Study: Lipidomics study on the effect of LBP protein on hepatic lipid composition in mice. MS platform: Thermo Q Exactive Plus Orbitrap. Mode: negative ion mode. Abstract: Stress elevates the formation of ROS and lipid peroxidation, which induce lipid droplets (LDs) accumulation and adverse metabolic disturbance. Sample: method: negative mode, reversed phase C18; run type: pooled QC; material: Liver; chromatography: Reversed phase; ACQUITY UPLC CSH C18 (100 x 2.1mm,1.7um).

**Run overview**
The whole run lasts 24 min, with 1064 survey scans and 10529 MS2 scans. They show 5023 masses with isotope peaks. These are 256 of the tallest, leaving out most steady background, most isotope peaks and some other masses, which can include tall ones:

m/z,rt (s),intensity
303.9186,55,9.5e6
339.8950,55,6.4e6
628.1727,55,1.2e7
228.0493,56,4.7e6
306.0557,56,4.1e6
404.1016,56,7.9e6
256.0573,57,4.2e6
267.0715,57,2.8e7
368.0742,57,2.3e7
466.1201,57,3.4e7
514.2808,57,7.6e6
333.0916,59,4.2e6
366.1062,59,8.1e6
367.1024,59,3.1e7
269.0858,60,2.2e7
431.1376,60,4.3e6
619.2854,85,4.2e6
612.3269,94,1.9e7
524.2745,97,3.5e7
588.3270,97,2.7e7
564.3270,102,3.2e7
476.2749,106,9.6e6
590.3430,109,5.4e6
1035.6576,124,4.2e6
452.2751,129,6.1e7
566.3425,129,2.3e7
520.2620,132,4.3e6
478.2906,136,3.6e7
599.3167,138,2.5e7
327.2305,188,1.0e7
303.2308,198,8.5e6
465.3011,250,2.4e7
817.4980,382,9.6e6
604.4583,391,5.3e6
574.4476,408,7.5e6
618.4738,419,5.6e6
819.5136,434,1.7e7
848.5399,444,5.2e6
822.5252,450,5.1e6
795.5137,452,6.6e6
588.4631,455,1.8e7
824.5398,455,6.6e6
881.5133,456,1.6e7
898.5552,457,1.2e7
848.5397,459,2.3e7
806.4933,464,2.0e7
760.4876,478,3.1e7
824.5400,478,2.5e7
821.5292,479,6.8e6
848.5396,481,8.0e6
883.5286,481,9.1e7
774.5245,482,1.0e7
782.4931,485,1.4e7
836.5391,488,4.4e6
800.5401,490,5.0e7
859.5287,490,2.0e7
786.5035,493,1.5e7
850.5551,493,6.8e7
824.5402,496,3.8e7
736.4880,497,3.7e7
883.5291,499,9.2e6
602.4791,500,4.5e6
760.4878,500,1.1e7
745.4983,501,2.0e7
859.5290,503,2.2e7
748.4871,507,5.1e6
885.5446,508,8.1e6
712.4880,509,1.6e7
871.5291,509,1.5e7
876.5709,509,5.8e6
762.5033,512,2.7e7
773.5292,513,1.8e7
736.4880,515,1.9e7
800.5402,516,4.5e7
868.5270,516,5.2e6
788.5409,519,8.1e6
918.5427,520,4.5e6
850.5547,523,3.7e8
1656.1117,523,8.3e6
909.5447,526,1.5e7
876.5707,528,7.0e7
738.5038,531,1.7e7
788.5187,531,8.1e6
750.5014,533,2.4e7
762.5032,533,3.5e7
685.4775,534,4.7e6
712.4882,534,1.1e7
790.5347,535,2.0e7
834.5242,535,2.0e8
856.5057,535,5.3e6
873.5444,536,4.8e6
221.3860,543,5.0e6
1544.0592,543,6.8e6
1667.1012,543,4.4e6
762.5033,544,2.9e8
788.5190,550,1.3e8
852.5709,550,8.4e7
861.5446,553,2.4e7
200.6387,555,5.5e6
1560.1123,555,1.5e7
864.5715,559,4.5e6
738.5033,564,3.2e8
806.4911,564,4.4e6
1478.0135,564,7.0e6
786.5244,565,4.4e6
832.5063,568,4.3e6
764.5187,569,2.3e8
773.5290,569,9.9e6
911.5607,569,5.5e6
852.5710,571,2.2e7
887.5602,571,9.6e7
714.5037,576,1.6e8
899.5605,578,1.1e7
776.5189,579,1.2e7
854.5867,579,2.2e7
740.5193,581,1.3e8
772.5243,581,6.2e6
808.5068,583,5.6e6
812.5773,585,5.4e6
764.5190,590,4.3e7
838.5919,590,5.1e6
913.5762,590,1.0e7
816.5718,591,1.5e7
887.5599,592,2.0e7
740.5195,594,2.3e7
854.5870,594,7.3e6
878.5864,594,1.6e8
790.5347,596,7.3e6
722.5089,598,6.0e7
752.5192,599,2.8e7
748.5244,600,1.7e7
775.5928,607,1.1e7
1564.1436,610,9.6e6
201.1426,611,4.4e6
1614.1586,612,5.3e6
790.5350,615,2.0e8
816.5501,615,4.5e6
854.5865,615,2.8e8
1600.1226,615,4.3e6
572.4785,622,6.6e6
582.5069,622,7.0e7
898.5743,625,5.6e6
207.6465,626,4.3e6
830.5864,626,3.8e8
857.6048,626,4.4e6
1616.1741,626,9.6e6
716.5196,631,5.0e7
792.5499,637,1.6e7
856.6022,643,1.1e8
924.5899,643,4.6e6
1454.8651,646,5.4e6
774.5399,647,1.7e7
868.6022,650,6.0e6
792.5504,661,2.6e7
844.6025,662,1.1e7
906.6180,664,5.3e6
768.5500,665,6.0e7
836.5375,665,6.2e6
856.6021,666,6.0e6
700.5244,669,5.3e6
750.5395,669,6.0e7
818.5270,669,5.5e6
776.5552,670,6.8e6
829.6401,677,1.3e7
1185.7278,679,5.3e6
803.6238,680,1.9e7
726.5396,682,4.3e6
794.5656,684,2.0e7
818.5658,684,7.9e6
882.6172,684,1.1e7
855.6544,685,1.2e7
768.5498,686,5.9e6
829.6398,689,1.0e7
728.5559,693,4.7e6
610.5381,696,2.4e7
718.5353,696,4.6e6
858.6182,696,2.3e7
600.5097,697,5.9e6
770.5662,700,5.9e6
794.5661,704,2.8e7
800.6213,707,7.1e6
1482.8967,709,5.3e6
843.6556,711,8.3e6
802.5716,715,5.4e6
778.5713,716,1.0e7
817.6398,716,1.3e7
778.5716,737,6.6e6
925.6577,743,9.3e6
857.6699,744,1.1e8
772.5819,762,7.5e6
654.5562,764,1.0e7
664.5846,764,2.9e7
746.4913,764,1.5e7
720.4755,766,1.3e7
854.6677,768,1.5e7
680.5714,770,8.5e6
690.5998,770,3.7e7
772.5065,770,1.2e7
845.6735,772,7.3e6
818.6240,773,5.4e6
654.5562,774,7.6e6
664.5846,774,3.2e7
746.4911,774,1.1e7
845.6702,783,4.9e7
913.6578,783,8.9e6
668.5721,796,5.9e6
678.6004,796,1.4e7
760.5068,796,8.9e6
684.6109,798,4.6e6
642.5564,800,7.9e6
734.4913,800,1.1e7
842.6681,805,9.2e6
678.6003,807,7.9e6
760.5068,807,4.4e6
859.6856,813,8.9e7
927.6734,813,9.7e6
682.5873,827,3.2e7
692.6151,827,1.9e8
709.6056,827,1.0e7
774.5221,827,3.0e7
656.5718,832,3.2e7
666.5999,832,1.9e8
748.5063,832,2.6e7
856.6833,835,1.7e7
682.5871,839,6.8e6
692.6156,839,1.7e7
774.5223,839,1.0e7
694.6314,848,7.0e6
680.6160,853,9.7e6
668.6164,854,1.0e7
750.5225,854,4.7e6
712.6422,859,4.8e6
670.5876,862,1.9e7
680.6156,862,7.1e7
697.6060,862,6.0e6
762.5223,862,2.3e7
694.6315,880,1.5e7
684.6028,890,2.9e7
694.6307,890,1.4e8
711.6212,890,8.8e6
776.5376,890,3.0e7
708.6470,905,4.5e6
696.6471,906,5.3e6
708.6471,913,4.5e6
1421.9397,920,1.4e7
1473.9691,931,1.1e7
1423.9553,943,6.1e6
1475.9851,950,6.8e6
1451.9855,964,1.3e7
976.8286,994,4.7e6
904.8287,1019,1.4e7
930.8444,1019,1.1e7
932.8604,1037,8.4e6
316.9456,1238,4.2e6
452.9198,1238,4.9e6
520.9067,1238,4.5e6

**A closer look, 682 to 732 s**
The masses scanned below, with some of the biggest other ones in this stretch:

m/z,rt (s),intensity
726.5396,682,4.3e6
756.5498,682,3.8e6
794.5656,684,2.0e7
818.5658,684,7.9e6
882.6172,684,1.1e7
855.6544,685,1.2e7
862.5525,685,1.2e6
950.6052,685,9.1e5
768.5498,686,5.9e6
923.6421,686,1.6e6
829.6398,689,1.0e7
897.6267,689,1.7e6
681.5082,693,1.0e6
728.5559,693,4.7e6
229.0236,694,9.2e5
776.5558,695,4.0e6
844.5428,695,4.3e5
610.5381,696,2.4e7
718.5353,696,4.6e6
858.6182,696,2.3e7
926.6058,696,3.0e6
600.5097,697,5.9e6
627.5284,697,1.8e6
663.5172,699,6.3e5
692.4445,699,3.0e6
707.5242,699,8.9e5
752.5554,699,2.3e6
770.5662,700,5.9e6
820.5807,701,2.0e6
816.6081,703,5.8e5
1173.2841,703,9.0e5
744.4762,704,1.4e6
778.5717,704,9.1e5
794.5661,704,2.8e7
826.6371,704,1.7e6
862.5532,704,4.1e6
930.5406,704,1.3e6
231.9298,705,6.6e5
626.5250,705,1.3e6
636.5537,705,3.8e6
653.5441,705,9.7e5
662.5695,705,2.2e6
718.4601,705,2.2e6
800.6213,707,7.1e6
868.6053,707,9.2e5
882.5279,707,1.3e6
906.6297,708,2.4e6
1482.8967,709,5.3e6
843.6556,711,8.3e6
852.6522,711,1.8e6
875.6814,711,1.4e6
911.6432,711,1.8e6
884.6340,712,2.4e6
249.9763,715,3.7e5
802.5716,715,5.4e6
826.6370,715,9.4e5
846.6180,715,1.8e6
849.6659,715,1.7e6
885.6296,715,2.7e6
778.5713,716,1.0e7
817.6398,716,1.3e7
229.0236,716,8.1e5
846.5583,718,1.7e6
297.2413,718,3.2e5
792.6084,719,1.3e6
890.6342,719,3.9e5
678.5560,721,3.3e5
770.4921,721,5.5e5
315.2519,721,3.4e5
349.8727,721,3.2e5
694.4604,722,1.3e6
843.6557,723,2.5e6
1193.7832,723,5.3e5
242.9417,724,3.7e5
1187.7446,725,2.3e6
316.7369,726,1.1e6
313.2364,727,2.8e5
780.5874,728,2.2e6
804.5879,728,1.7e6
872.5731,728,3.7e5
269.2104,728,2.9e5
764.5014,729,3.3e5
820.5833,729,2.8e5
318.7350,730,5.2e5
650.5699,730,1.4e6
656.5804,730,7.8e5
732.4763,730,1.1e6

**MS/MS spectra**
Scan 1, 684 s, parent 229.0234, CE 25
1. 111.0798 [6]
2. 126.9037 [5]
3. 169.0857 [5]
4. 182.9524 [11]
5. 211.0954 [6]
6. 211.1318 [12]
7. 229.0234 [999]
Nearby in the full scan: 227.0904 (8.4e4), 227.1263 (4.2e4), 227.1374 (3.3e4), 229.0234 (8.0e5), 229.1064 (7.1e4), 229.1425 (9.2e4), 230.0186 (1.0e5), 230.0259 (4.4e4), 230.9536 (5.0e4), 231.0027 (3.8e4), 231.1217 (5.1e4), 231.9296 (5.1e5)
Likely inorganic or metal-containing ion. This scan alone may not settle the call. Estimated probability 0.78.

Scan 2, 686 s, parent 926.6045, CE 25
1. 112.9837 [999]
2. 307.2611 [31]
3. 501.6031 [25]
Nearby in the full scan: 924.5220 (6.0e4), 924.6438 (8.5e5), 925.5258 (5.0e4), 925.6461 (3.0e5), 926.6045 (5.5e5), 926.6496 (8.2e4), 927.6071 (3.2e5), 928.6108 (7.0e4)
Tentative composition C48H90NNaO12P-. This ion alone may not settle the call. Some main peaks are unassigned, so the spectrum may be mixed.

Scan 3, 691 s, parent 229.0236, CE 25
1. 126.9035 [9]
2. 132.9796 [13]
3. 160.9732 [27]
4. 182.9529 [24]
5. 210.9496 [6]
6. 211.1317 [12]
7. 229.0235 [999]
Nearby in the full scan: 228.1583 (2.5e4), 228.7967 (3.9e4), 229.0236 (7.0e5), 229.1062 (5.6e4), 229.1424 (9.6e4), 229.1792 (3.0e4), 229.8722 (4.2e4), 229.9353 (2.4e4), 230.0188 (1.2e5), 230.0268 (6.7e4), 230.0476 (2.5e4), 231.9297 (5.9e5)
Likely inorganic or metal-containing ion. Estimated probability 0.80.

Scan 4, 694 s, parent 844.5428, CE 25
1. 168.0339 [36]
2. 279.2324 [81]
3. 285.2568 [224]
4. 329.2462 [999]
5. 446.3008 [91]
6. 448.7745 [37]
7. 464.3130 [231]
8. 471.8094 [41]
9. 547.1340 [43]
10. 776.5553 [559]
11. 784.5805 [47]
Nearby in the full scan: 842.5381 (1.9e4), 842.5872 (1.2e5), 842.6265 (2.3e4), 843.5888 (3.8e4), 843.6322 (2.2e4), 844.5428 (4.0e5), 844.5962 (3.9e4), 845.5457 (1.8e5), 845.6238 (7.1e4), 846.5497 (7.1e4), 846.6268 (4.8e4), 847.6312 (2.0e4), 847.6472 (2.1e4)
Tentatively the lipid PE O-42:9 (C47H78NO7P, [M+HCOO]-). Estimated probability 0.67.
Peak formulas, by exact mass: m/z 285.2568 C21H33-; m/z 329.2462 C22H33O2-; m/z 446.3008 C23H45NO5P-; m/z 464.3130 C30H42NO3-

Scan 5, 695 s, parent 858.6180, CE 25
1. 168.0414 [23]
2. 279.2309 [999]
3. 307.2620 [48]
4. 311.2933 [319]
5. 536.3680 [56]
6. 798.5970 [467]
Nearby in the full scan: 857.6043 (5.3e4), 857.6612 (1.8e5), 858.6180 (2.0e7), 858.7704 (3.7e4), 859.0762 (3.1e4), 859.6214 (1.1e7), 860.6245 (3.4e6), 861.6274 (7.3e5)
PC 18:2_20:0, C46H88NO8P, [M+HCOO]-; phosphatidylcholine by its class-specific fragments.
Peak formulas, by exact mass: m/z 279.2309 C18H31O2-; m/z 307.2620 C20H35O2-; m/z 311.2933 C20H39O2-; m/z 536.3680 C27H55NO7P-; m/z 798.5970 C45H85NO8P-

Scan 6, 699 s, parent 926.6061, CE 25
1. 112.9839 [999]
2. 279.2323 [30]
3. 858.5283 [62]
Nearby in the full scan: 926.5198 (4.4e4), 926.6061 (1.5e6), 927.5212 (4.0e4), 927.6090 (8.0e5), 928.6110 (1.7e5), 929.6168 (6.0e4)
Elutes with scan 5, and the two masses fit one molecule, C46H88NO8P, as [M+HCOO]- there and [M+HCOO+HCOONa]- here. That would make the ion C48H90NNaO12P-.
Peak formulas, by exact mass: m/z 112.9839 C2H2NaO4-

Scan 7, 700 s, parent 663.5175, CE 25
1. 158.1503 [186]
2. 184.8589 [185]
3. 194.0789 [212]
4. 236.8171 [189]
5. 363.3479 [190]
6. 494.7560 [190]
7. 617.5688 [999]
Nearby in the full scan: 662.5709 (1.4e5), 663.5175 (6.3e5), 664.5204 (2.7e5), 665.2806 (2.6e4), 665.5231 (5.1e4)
Likely inorganic or metal-containing ion. Estimated probability 0.65.

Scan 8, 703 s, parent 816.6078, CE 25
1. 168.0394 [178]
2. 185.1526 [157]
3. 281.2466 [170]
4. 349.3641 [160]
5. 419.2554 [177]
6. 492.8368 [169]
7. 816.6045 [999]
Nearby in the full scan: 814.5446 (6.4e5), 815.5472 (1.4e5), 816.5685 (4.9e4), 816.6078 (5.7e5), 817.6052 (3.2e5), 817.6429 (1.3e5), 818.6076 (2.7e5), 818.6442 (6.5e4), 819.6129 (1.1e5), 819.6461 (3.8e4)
Tentative composition C45H87NO9P-.

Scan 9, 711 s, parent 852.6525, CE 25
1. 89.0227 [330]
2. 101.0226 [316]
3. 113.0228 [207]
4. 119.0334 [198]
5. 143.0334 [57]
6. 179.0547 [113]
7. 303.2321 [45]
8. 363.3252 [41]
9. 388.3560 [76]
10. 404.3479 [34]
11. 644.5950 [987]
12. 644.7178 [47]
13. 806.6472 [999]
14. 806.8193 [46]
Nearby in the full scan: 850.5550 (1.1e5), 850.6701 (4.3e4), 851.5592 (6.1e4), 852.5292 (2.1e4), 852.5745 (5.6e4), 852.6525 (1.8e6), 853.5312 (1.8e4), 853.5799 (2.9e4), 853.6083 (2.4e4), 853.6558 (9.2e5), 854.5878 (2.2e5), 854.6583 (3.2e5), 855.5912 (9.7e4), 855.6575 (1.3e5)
The ion is C49H90NO10-. Estimated probability 0.99. Class: Sphingolipids.
Peak formulas, by exact mass: m/z 113.0228 C5H5O3-; m/z 119.0334 C4H7O4-; m/z 143.0334 C6H7O4-; m/z 179.0547 C6H11O6-; m/z 388.3560 C26H46NO-; m/z 644.5950 C42H78NO3-; m/z 806.6472 C48H88NO8-

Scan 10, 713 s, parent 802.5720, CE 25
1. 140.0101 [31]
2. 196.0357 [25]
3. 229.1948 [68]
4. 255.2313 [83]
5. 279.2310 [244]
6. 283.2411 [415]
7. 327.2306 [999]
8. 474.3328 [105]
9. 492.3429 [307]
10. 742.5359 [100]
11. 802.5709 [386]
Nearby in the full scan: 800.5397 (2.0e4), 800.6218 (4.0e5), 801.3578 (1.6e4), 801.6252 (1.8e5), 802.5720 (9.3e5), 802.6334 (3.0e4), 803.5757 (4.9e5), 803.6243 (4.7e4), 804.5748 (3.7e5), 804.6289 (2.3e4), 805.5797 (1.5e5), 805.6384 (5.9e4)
The ion is C47H81NO7P-. Estimated probability 0.99.
Peak formulas, by exact mass: m/z 229.1948 C17H25-; m/z 255.2313 C16H31O2-; m/z 279.2310 C18H31O2-; m/z 283.2411 C21H31-; m/z 327.2306 C22H31O2-; m/z 474.3328 C25H49NO5P-; m/z 492.3429 C25H51NO6P-; m/z 802.5709 C47H81NO7P- precursor

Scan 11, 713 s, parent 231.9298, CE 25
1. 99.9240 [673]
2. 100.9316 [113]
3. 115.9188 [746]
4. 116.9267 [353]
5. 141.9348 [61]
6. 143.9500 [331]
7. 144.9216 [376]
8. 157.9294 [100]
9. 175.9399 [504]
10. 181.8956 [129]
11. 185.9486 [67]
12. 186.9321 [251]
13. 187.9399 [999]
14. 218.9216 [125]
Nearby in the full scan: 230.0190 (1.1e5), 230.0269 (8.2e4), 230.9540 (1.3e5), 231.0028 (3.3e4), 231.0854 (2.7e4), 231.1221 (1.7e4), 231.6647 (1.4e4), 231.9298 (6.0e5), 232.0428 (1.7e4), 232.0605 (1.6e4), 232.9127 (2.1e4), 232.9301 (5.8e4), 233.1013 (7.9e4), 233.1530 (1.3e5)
Likely inorganic or metal-containing ion. Estimated probability 0.80.

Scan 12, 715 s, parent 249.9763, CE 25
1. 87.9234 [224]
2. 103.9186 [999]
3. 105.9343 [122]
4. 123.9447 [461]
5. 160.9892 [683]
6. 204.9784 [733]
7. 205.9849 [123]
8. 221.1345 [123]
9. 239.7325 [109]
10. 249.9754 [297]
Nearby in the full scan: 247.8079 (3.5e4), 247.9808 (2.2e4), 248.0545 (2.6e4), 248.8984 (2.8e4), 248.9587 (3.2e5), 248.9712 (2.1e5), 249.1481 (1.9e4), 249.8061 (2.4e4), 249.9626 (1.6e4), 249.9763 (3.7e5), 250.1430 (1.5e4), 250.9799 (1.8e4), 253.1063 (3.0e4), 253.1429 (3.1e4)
Likely inorganic or metal-containing ion. Estimated probability 0.80.

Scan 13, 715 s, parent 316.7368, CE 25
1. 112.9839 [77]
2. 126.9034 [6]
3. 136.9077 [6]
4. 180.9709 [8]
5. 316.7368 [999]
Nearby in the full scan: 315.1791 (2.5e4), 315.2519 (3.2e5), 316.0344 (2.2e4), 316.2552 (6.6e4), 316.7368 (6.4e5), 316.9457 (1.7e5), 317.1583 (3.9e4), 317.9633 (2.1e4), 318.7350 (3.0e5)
Likely inorganic or metal-containing ion. This scan alone may not settle the call. Estimated probability 0.78.

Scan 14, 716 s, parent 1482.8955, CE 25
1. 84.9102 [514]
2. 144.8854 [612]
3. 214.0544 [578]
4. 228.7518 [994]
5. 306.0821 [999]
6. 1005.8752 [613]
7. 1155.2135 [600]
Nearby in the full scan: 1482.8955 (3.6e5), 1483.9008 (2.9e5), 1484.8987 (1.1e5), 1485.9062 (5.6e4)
Tentative composition C73H132N3O27-. This scan alone may not settle the call. Some main peaks are unassigned, so the spectrum may be mixed.

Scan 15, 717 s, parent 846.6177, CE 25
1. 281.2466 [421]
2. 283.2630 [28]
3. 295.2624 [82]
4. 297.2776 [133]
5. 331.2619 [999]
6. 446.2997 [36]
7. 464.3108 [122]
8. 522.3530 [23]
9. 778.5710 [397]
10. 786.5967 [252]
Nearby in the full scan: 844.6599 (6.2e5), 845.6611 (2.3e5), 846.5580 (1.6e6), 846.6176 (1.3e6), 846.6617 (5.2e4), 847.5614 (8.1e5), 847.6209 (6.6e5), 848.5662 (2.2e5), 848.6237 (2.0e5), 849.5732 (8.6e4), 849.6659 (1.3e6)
Likely formula C45H88NO8P ([M+HCOO]-, ion C46H89NO10P-). Estimated probability 0.97.
Peak formulas, by exact mass: m/z 281.2466 C18H33O2-; m/z 295.2624 C19H35O2-; m/z 297.2776 C19H37O2-; m/z 331.2619 C22H35O2-; m/z 464.3108 C23H47NO6P-; m/z 778.5710 C45H81NO7P-; m/z 786.5967 C44H85NO8P-

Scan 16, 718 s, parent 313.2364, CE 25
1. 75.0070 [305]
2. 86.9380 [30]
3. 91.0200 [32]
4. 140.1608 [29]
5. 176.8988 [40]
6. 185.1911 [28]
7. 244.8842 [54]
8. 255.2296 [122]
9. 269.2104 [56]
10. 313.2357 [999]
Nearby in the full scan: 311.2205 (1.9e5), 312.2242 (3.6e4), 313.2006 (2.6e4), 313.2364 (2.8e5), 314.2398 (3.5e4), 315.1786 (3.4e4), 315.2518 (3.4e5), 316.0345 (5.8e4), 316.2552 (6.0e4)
Tentative composition C18H33O4-.

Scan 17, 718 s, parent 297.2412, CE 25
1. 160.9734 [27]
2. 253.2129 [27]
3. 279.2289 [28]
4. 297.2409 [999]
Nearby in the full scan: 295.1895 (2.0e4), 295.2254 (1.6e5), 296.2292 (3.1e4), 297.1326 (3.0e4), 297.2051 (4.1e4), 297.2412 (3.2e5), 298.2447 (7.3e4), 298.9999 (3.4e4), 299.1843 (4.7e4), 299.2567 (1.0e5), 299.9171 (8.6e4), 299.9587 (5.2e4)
The ion is C18H33O3-. This scan alone may not settle the call.

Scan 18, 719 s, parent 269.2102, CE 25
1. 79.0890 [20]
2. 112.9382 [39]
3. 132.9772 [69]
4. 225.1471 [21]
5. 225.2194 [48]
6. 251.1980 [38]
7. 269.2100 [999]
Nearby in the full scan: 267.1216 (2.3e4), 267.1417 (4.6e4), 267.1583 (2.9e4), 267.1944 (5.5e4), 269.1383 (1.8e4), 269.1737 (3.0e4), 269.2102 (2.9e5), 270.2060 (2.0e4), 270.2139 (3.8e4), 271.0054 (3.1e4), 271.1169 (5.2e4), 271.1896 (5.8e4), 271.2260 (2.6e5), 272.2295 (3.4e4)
Tentative composition C16H29O3-. This scan alone may not settle the call.

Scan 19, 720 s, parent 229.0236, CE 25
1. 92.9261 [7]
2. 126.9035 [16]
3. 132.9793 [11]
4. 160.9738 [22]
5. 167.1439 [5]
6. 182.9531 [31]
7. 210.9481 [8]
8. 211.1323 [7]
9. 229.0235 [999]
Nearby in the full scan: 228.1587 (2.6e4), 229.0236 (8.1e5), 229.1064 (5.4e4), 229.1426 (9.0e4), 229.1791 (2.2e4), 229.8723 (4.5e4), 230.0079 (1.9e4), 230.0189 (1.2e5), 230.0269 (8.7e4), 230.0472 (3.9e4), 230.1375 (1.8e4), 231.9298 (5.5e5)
Likely inorganic or metal-containing ion. Estimated probability 0.80.

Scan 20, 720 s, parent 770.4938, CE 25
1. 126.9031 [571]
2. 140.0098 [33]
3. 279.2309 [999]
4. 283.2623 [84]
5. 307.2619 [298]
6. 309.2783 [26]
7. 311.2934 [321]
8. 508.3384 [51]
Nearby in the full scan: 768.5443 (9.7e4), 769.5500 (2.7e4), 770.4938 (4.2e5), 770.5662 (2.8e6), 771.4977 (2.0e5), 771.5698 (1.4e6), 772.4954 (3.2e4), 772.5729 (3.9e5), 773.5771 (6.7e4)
Tentative composition C41H73NO10P-. Estimated probability 0.56. The spectrum may be mixed.
Peak formulas, by exact mass: m/z 279.2309 C18H31O2-; m/z 283.2623 C18H35O2-; m/z 307.2619 C20H35O2-; m/z 311.2934 C20H39O2-; m/z 508.3384 C25H51NO7P-

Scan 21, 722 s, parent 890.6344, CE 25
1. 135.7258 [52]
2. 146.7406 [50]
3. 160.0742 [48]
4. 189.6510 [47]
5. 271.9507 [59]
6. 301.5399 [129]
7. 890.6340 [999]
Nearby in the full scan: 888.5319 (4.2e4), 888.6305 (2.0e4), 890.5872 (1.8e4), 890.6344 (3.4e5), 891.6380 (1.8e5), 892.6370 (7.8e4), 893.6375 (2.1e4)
Tentative composition C48H92NO11S-. This scan alone may not settle the call.

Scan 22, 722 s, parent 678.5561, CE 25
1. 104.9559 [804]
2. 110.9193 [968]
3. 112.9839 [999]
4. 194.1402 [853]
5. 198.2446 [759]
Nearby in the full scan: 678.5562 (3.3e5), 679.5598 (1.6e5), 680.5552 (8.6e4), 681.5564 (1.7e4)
Likely inorganic or metal-containing ion. Estimated probability 0.65.

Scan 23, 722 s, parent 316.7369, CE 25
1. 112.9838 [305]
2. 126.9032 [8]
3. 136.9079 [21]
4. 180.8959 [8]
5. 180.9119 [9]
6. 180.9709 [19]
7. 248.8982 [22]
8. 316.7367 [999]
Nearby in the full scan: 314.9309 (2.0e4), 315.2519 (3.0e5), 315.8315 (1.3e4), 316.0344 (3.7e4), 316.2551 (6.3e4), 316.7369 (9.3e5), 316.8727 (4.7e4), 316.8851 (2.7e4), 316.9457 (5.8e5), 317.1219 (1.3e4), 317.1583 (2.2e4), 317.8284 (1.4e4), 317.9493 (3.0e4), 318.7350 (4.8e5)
Likely inorganic or metal-containing ion. Estimated probability 0.80.

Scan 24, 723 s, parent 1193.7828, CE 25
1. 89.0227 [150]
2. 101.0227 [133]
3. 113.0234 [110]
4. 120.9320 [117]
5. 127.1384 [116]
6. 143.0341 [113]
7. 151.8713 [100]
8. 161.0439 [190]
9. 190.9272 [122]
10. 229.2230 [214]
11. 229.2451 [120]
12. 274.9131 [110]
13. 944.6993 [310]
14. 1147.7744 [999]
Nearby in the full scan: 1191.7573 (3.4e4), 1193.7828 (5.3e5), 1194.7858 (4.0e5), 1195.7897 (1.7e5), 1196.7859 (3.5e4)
Neutral losses: CH2O2 to 1147.7744. Formula: undetermined. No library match.

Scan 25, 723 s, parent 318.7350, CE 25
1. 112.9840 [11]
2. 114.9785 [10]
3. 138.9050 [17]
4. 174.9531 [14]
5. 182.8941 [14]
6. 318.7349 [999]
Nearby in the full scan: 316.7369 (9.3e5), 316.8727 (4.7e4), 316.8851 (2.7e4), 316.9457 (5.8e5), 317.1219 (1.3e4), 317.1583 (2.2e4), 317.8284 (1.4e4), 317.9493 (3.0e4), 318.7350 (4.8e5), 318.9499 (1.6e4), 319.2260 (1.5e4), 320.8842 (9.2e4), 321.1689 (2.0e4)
Likely inorganic or metal-containing ion. Estimated probability 0.80.

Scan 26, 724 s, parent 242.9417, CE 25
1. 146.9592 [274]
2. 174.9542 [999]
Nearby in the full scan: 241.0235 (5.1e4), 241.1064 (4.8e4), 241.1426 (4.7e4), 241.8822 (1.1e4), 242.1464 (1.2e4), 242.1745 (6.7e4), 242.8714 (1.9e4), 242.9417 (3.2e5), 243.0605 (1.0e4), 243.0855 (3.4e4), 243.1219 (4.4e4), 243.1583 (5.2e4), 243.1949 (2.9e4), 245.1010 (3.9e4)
Likely inorganic or metal-containing ion. This scan alone may not settle the call. Estimated probability 0.78.

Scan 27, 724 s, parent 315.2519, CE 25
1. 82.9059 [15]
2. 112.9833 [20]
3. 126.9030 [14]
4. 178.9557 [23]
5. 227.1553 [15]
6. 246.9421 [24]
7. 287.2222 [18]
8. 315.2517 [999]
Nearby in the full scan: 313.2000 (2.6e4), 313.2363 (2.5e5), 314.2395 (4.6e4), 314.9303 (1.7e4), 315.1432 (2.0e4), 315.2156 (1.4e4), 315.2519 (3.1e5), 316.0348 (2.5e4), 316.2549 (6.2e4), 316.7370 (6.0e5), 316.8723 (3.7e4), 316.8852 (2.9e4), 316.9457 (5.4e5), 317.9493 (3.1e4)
The ion is C18H35O4-. This scan alone may not settle the call.

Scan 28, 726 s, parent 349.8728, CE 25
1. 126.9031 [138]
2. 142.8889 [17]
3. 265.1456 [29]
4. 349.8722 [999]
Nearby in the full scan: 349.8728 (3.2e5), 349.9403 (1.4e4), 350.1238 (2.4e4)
Likely inorganic or metal-containing ion. Estimated probability 0.80.

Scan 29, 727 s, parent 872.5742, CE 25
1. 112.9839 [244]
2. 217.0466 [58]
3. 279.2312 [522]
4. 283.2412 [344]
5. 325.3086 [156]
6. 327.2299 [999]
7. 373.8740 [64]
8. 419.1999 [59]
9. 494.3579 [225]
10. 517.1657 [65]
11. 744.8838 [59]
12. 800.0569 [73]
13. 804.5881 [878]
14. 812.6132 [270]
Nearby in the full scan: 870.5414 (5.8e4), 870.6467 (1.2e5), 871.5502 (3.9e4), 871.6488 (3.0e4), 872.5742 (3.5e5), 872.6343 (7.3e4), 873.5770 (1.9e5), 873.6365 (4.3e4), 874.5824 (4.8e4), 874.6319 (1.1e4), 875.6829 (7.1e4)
Tentatively the lipid PE O-42:6 (C47H84NO7P, [M-H+HCOONa]-). This ion alone may not settle the call. Estimated probability 0.53.
Peak formulas, by exact mass: m/z 112.9839 C2H2NaO4-; m/z 279.2312 C18H31O2-; m/z 283.2412 C21H31-; m/z 325.3086 C21H41O2-; m/z 327.2299 C22H31O2-

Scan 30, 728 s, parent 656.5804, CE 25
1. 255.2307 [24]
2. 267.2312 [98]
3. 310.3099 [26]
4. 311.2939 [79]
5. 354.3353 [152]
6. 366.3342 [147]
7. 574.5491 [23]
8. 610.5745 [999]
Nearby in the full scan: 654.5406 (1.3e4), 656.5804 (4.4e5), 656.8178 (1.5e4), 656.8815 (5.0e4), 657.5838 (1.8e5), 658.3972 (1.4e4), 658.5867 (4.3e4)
The ion is C39H78NO6-. Estimated probability 1.00.
Peak formulas, by exact mass: m/z 267.2312 C17H31O2-; m/z 311.2939 C20H39O2-; m/z 354.3353 C22H44NO2-; m/z 366.3342 C23H44NO2-; m/z 610.5745 C38H76NO4-

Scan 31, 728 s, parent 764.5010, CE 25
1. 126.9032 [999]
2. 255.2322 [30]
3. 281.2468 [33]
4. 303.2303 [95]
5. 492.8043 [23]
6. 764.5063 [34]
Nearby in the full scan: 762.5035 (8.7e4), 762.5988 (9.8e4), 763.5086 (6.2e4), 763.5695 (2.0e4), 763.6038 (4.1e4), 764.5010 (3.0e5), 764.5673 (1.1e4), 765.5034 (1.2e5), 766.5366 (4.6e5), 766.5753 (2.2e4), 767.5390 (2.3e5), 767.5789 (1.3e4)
Tentative composition C43H73NO8P-. What was isolated is the M+2 isotope of that ion.

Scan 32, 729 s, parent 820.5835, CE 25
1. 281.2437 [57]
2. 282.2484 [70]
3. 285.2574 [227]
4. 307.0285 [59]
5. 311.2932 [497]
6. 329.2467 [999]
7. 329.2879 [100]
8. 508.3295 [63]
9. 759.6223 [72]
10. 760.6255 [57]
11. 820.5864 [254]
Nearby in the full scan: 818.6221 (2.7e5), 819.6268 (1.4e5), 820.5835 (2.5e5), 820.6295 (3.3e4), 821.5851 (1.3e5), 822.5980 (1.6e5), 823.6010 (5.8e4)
Likely formula C47H84NO8P ([M-H]-, ion C47H83NO8P-). Estimated probability 0.96. Class: Glycerophospholipids.
Peak formulas, by exact mass: m/z 285.2574 C21H33-; m/z 311.2932 C20H39O2-; m/z 329.2467 C22H33O2-; m/z 820.5864 C47H83NO8P- precursor

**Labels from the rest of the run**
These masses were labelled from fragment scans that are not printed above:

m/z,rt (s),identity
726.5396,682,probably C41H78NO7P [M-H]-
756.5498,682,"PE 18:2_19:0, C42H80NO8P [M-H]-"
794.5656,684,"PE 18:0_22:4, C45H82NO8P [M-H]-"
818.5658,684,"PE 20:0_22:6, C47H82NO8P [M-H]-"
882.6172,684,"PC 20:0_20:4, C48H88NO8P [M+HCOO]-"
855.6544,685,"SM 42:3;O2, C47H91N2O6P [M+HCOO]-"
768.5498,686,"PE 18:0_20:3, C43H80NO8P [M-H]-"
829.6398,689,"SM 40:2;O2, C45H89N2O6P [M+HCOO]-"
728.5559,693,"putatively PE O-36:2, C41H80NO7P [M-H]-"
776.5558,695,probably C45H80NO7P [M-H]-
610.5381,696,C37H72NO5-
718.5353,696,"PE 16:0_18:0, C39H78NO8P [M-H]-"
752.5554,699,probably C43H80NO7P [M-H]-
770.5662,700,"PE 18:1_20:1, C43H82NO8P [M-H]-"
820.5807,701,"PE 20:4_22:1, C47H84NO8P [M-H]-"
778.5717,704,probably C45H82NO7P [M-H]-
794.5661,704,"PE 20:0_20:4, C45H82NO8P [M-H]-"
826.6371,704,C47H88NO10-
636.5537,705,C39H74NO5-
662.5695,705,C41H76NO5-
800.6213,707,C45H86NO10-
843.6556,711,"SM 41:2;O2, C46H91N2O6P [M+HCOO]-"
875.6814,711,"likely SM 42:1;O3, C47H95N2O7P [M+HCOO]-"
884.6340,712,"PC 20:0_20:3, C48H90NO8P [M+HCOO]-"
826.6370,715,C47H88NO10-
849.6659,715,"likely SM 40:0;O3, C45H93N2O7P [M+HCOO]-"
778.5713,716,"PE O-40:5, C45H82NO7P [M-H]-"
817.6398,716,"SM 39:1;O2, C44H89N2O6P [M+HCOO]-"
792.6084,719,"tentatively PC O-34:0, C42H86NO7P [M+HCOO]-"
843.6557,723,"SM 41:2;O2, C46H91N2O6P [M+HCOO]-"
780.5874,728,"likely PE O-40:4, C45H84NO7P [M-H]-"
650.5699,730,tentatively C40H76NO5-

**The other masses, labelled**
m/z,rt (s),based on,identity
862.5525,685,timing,probably [M-H+HCOONa]- of the molecule that gives 794.5656 (PE 18:0_22:4)
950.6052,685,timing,probably [M+HCOO+HCOONa]- of the molecule that gives 882.6172 (PC 20:0_20:4)
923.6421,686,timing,probably [M+HCOO+HCOONa]- of the molecule that gives 855.6544 (SM 42:3;O2)
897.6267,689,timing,probably [M+HCOO+HCOONa]- of the molecule that gives 829.6398 (SM 40:2;O2)
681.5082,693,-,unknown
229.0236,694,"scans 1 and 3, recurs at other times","probably an inorganic or metal-containing ion (perhaps background, or a peak's tail)"
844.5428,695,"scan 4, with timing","tentatively PE O-42:9, C47H78NO7P [M+HCOO]-, though it may just be [M-H+HCOONa]- of the molecule that gives 776.5558 (C45H80NO7P)"
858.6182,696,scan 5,"PC 18:2_20:0, C46H88NO8P [M+HCOO]-"
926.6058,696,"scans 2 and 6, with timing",probably [M+HCOO+HCOONa]- of the molecule that gives 858.6182 (PC 18:2_20:0)
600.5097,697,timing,probably [M+Cl]- of the molecule that gives 610.5381 (C36H71NO3)
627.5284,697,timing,probably [M+NO3]- of the molecule that gives 610.5381 (C36H71NO3)
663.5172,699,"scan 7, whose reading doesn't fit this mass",unknown
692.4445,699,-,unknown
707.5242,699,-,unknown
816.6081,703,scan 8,tentatively C45H87NO9P-
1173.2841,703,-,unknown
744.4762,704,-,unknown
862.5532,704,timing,probably [M-H+HCOONa]- of the molecule that gives 794.5661 (PE 20:0_20:4)
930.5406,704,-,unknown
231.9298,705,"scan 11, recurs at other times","probably an inorganic or metal-containing ion (perhaps background, or a peak's tail)"
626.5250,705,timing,probably [M+Cl]- of the molecule that gives 636.5537 (C38H73NO3)
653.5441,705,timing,probably [M+NO3]- of the molecule that gives 636.5537 (C38H73NO3)
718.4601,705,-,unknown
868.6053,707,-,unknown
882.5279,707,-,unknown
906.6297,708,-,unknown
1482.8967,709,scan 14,tentatively C73H132N3O27- (the spectrum may be mixed)
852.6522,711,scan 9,C49H90NO10-
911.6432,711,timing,probably [M+HCOO+HCOONa]- of the molecule that gives 843.6556 (SM 41:2;O2)
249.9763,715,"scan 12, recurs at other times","probably an inorganic or metal-containing ion (perhaps background, or a peak's tail)"
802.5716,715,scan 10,C47H81NO7P-
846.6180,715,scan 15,probably C45H88NO8P [M+HCOO]-
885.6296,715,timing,probably [M+HCOO+HCOONa]- of the molecule that gives 817.6398 (SM 39:1;O2)
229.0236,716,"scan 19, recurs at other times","probably an inorganic or metal-containing ion (perhaps background, or a peak's tail)"
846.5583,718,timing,probably [M-H+HCOONa]- of the molecule that gives 778.5713 (PE O-40:5)
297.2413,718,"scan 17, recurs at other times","probably C18H33O3- (perhaps background, or a peak's tail)"
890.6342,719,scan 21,tentatively C48H92NO11S-
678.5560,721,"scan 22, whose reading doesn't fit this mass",unknown
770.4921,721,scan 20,tentatively C41H73NO10P- (the spectrum may be mixed)
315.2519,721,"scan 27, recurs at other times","probably C18H35O4- (perhaps background, or a peak's tail)"
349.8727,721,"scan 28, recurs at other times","probably an inorganic or metal-containing ion (perhaps background, or a peak's tail)"
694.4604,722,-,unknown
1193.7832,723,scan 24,unknown
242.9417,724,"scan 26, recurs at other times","probably an inorganic or metal-containing ion (perhaps background, or a peak's tail)"
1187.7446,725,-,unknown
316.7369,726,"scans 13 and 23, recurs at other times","probably an inorganic or metal-containing ion (perhaps background, or a peak's tail)"
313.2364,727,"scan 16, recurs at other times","tentatively C18H33O4- (perhaps background, or a peak's tail)"
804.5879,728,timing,probably [M-H]- of the molecule that gives 872.5731 (tentatively PE O-42:6)
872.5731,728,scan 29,"tentatively PE O-42:6, C47H84NO7P [M-H+HCOONa]-"
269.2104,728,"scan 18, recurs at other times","tentatively C16H29O3- (perhaps background, or a peak's tail)"
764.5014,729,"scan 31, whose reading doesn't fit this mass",unknown
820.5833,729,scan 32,probably C47H84NO8P [M-H]-
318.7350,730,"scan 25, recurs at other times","probably an inorganic or metal-containing ion (perhaps background, or a peak's tail)"
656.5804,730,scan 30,C39H78NO6-
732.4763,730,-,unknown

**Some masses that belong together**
- At 684 s, 2 masses probably come from one molecule, PE 18:0_22:4 (C45H82NO8P): 794.5656 [M-H]- and 862.5525 [M-H+HCOONa]-.
- At 684 s, 2 masses probably come from one molecule, PC 20:0_20:4 (C48H88NO8P): 882.6172 [M+HCOO]- and 950.6052 [M+HCOO+HCOONa]-.
- At 685 s, 2 masses probably come from one molecule, SM 42:3;O2 (C47H91N2O6P): 855.6544 [M+HCOO]- and 923.6421 [M+HCOO+HCOONa]-.
- At 689 s, 2 masses probably come from one molecule, SM 40:2;O2 (C45H89N2O6P): 829.6398 [M+HCOO]- and 897.6267 [M+HCOO+HCOONa]-.
- At 696 s, 2 masses probably come from one molecule, PC 18:2_20:0 (C46H88NO8P): 858.6182 [M+HCOO]- and 926.6058 [M+HCOO+HCOONa]-.
- At 696 s, 3 masses probably come from one molecule, C36H71NO3: 610.5381 [M+HCOO]-, 600.5097 [M+Cl]- and 627.5284 [M+NO3]-.
- At 704 s, 2 masses probably come from one molecule, PE 20:0_20:4 (C45H82NO8P): 794.5661 [M-H]- and 862.5532 [M-H+HCOONa]-.
- At 705 s, 3 masses probably come from one molecule, C38H73NO3: 636.5537 [M+HCOO]-, 626.5250 [M+Cl]- and 653.5441 [M+NO3]-.
- At 711 s, 2 masses probably come from one molecule, SM 41:2;O2 (C46H91N2O6P): 843.6556 [M+HCOO]- and 911.6432 [M+HCOO+HCOONa]-.
- At 716 s, 2 masses probably come from one molecule, SM 39:1;O2 (C44H89N2O6P): 817.6398 [M+HCOO]- and 885.6296 [M+HCOO+HCOONa]-.
- At 716 s, 2 masses probably come from one molecule, PE O-40:5 (C45H82NO7P): 778.5713 [M-H]- and 846.5583 [M-H+HCOONa]-.
- At 728 s, 2 masses probably come from one molecule, tentatively PE O-42:6 (C47H84NO7P): 872.5731 [M-H+HCOONa]- and 804.5879 [M-H]-.